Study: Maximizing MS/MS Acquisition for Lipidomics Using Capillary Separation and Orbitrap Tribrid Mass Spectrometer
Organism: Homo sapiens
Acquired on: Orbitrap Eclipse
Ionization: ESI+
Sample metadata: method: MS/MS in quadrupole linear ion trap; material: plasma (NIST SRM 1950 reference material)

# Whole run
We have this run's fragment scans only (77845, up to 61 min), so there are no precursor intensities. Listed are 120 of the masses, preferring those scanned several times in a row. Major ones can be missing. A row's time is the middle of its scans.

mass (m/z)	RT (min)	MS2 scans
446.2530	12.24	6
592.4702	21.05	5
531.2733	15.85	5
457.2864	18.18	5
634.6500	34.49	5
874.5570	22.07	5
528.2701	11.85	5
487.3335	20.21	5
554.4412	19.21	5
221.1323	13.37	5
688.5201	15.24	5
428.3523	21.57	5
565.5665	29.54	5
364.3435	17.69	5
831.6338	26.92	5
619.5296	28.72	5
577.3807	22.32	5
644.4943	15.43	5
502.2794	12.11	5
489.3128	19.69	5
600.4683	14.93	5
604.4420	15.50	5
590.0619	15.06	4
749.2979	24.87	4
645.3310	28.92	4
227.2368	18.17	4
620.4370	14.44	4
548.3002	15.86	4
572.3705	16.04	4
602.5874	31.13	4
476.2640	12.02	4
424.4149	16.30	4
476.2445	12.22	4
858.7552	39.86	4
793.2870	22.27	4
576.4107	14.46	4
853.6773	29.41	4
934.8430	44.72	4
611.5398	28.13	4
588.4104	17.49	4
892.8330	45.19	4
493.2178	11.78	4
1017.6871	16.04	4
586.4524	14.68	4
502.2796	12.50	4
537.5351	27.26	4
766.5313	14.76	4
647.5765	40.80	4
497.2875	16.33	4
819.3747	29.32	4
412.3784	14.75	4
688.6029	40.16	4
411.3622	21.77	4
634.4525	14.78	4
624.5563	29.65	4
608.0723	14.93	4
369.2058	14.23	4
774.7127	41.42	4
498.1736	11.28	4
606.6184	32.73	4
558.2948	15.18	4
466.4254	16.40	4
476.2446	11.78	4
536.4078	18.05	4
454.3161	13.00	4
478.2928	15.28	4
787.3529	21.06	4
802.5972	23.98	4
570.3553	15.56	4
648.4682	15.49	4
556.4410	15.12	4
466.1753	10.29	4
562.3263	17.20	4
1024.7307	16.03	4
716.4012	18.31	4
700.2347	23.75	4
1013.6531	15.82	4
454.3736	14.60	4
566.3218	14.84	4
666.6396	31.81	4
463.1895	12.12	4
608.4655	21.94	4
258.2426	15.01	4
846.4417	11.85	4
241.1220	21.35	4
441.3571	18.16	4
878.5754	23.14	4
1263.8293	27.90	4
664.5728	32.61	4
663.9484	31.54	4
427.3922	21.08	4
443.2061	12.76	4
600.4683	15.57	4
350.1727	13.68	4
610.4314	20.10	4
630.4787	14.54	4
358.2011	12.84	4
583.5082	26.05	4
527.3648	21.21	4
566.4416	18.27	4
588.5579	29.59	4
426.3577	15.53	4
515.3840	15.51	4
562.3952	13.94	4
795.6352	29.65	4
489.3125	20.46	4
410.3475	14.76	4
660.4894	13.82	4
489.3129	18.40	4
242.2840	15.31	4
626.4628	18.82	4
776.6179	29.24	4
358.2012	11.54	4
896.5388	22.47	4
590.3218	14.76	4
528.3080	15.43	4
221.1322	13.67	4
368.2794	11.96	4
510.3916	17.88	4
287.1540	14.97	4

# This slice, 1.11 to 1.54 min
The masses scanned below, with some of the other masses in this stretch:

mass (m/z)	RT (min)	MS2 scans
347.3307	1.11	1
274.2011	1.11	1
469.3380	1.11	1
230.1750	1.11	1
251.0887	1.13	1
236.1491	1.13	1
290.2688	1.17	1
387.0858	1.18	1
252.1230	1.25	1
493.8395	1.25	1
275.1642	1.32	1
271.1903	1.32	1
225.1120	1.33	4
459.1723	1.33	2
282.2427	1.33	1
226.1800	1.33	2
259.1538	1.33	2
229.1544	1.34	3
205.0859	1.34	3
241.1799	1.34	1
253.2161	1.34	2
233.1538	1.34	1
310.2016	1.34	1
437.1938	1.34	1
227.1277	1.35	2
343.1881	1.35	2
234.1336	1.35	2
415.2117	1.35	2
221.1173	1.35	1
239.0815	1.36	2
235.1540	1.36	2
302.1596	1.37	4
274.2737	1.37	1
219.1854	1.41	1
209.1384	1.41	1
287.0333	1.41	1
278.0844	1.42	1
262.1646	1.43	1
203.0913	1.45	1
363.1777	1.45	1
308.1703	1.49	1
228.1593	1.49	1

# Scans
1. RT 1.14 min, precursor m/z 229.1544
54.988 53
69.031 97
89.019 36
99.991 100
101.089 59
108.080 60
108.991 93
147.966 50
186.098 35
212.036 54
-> Ion formula probably C11H21N2O3+. A better scan would help confirm this. Much of the strong signal is not assigned to this ion.

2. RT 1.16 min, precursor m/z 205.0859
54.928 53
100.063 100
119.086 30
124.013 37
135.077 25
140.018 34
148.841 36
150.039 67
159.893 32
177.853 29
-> Ion formula probably C12H13O3+. Much of the strong signal is not assigned to this ion.

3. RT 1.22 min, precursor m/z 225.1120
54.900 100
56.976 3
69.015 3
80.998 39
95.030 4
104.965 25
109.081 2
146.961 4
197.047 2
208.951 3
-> The ion is C12H17O4+. A better scan would help confirm this.

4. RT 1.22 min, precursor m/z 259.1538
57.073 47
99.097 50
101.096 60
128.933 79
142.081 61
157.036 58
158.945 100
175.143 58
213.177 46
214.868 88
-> No confident match or formula.

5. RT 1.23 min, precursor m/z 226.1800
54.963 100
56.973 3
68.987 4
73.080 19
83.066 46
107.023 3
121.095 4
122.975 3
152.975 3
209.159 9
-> Ion formula probably C13H24NO2+. Much of the strong signal is not assigned to this ion.

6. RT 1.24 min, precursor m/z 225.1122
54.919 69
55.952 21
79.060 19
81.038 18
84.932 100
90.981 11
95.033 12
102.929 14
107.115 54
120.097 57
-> The ion is C12H17O4+. A better scan would help confirm this. Much of the strong signal is not assigned to this ion.

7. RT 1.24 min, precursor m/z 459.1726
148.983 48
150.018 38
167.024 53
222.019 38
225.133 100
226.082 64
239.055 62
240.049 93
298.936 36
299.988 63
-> Tentative formulas, best first: C18H27N4O10+ 0.13.

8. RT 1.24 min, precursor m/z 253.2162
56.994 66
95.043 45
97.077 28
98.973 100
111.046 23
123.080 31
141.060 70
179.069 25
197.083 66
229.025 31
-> Ion formula probably C16H29O2+. Much of the strong signal is not assigned to this ion.

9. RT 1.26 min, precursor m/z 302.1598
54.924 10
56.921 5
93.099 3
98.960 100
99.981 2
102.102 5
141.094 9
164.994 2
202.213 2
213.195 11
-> The ion is C14H24NO6+. A better scan would help confirm this. Much of the strong signal is not assigned to this ion.

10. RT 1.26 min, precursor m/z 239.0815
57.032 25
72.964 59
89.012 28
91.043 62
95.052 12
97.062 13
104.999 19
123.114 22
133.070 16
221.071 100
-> Ion formula probably C14H11N2O2+.

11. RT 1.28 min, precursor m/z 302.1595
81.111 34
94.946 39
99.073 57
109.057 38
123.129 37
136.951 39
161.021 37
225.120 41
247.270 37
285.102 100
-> The ion is C14H24NO6+. A better scan would help confirm this. Much of the strong signal is not assigned to this ion.

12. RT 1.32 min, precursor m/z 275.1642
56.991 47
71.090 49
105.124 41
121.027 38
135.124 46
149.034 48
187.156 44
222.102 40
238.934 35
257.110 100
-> Not annotated.

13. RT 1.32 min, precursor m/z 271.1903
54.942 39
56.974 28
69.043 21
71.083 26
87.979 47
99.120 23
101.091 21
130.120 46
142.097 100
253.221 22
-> Unassigned.

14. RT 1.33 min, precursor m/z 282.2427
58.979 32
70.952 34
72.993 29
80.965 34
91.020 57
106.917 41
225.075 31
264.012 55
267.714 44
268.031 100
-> Ion formula probably C17H32NO2+.

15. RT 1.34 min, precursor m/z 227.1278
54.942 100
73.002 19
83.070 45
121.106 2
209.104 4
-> The ion is C12H19O4+. A better scan would help confirm this. Much of the strong signal is not assigned to this ion.

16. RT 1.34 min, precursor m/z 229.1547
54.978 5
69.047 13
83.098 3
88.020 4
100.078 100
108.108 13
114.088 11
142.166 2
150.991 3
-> Ion formula probably C11H21N2O3+. A better scan would help confirm this. Much of the strong signal is not assigned to this ion.

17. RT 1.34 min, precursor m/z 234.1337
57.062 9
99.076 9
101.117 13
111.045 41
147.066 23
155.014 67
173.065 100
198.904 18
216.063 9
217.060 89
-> Ion formula probably C10H20NO5+. This ion alone may not settle the call. Much of the strong signal is not assigned to this ion.

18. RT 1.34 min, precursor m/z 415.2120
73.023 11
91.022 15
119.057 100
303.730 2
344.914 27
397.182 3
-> Ion formula probably C24H31O6+. A better scan would help confirm this. Much of the strong signal is not assigned to this ion.

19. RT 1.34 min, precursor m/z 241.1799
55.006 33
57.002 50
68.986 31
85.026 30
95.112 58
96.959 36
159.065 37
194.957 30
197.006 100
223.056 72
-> No confident match or formula.

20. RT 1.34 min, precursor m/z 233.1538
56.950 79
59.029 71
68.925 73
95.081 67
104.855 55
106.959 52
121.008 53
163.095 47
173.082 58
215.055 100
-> Ion formula probably C15H21O2+. The call may need more than this one scan. Much of the strong signal is not assigned to this ion.

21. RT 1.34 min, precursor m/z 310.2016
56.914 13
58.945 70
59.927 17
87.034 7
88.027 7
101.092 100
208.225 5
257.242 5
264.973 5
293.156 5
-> Ion formula probably C17H28NO4+. Much of the strong signal is not assigned to this ion.

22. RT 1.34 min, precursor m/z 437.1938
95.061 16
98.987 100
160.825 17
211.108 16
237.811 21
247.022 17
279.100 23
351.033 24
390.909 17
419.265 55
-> Ion formula probably C24H30NaO6+.

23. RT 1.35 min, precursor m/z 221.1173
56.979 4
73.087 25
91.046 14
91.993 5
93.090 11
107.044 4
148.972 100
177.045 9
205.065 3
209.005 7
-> Ion formula probably C13H17O3+. A better scan would help confirm this. Much of the strong signal is not assigned to this ion.

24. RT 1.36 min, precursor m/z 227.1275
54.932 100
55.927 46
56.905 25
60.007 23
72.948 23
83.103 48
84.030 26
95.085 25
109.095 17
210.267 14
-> The ion is C12H19O4+. A better scan would help confirm this. Much of the strong signal is not assigned to this ion.

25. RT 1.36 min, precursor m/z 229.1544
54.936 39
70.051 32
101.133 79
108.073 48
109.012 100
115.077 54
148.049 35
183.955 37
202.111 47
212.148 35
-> Ion formula probably C11H21N2O3+. A better scan would help confirm this. Much of the strong signal is not assigned to this ion.

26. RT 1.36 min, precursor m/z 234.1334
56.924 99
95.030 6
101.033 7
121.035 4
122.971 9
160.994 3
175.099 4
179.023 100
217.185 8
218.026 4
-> Ion formula probably C10H20NO5+. This ion alone may not settle the call. Much of the strong signal is not assigned to this ion.

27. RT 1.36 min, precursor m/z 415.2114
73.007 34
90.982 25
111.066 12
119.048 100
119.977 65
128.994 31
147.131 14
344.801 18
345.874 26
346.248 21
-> Ion formula probably C24H31O6+. Much of the strong signal is not assigned to this ion.

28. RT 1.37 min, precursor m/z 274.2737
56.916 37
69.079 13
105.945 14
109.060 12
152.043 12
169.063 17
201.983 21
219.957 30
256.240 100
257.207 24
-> Ion formula probably C16H36NO2+.

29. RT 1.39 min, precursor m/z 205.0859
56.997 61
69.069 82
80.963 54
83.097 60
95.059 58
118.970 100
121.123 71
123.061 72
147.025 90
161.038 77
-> Ion formula probably C12H13O3+. Much of the strong signal is not assigned to this ion.

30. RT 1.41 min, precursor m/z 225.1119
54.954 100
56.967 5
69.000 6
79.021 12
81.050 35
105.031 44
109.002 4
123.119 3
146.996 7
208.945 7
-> The ion is C12H17O4+. A better scan would help confirm this.

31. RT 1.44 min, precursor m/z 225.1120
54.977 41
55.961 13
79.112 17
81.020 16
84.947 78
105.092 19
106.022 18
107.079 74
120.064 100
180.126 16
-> The ion is C12H17O4+. A better scan would help confirm this. Much of the strong signal is not assigned to this ion.

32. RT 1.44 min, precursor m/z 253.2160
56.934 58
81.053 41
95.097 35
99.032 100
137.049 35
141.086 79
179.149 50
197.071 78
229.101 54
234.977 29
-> No annotation.

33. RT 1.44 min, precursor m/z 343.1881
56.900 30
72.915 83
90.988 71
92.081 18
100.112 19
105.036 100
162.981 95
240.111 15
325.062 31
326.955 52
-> Unknown.

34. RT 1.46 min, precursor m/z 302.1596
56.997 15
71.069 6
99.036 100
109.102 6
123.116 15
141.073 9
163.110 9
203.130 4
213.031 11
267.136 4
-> The ion is C14H24NO6+. A better scan would help confirm this. Much of the strong signal is not assigned to this ion.

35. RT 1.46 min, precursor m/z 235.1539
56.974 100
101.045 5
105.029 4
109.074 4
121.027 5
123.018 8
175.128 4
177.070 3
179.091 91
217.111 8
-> Neutral losses: C4H8 to 179.091.

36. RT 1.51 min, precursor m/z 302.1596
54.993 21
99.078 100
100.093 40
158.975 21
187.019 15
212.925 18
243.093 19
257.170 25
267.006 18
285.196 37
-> The ion is C14H24NO6+. A better scan would help confirm this. Much of the strong signal is not assigned to this ion.

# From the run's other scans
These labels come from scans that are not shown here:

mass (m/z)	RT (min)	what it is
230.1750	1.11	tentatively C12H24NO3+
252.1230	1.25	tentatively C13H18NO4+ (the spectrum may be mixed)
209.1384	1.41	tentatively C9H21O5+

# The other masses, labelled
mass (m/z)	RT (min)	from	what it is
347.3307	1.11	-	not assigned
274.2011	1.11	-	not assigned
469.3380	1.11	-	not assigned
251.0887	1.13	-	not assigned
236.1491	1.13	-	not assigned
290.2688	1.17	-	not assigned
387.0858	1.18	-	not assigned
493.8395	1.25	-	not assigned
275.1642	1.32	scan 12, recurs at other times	not assigned (perhaps background, or a peak's tail)
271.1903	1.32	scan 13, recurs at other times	not assigned (perhaps background, or a peak's tail)
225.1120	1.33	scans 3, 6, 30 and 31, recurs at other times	probably C12H17O4+ (perhaps background, or a peak's tail)
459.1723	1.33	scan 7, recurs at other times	not assigned (perhaps background, or a peak's tail)
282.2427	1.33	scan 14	tentatively C17H32NO2+
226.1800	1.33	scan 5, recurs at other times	tentatively C13H24NO2+ (the spectrum may be mixed) (perhaps background, or a peak's tail)
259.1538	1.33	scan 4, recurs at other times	not assigned (perhaps background, or a peak's tail)
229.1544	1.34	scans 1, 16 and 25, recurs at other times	tentatively C11H21N2O3+ (the spectrum may be mixed) (perhaps background, or a peak's tail)
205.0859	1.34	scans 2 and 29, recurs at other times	tentatively C12H13O3+ (the spectrum may be mixed) (perhaps background, or a peak's tail)
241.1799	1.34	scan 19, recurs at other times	not assigned (perhaps background, or a peak's tail)
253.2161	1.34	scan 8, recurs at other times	tentatively C16H29O2+ (the spectrum may be mixed) (perhaps background, or a peak's tail)
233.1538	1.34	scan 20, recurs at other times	tentatively C15H21O2+ (the spectrum may be mixed) (perhaps background, or a peak's tail)
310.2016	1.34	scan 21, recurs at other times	tentatively C17H28NO4+ (the spectrum may be mixed) (perhaps background, or a peak's tail)
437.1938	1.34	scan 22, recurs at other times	tentatively C24H30NaO6+ (perhaps background, or a peak's tail)
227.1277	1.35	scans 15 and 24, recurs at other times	probably C12H19O4+ (the spectrum may be mixed) (perhaps background, or a peak's tail)
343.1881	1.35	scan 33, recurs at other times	not assigned (perhaps background, or a peak's tail)
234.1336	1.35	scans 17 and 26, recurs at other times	tentatively C10H20NO5+ (the spectrum may be mixed) (perhaps background, or a peak's tail)
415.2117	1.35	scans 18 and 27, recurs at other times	tentatively C24H31O6+ (the spectrum may be mixed) (perhaps background, or a peak's tail)
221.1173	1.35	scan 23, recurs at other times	tentatively C13H17O3+ (the spectrum may be mixed) (perhaps background, or a peak's tail)
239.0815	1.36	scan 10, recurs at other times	tentatively C14H11N2O2+ (perhaps background, or a peak's tail)
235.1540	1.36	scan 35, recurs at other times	not assigned (perhaps background, or a peak's tail)
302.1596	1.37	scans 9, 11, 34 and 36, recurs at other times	probably C14H24NO6+ (the spectrum may be mixed) (perhaps background, or a peak's tail)
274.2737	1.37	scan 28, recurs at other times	tentatively C16H36NO2+ (perhaps background, or a peak's tail)
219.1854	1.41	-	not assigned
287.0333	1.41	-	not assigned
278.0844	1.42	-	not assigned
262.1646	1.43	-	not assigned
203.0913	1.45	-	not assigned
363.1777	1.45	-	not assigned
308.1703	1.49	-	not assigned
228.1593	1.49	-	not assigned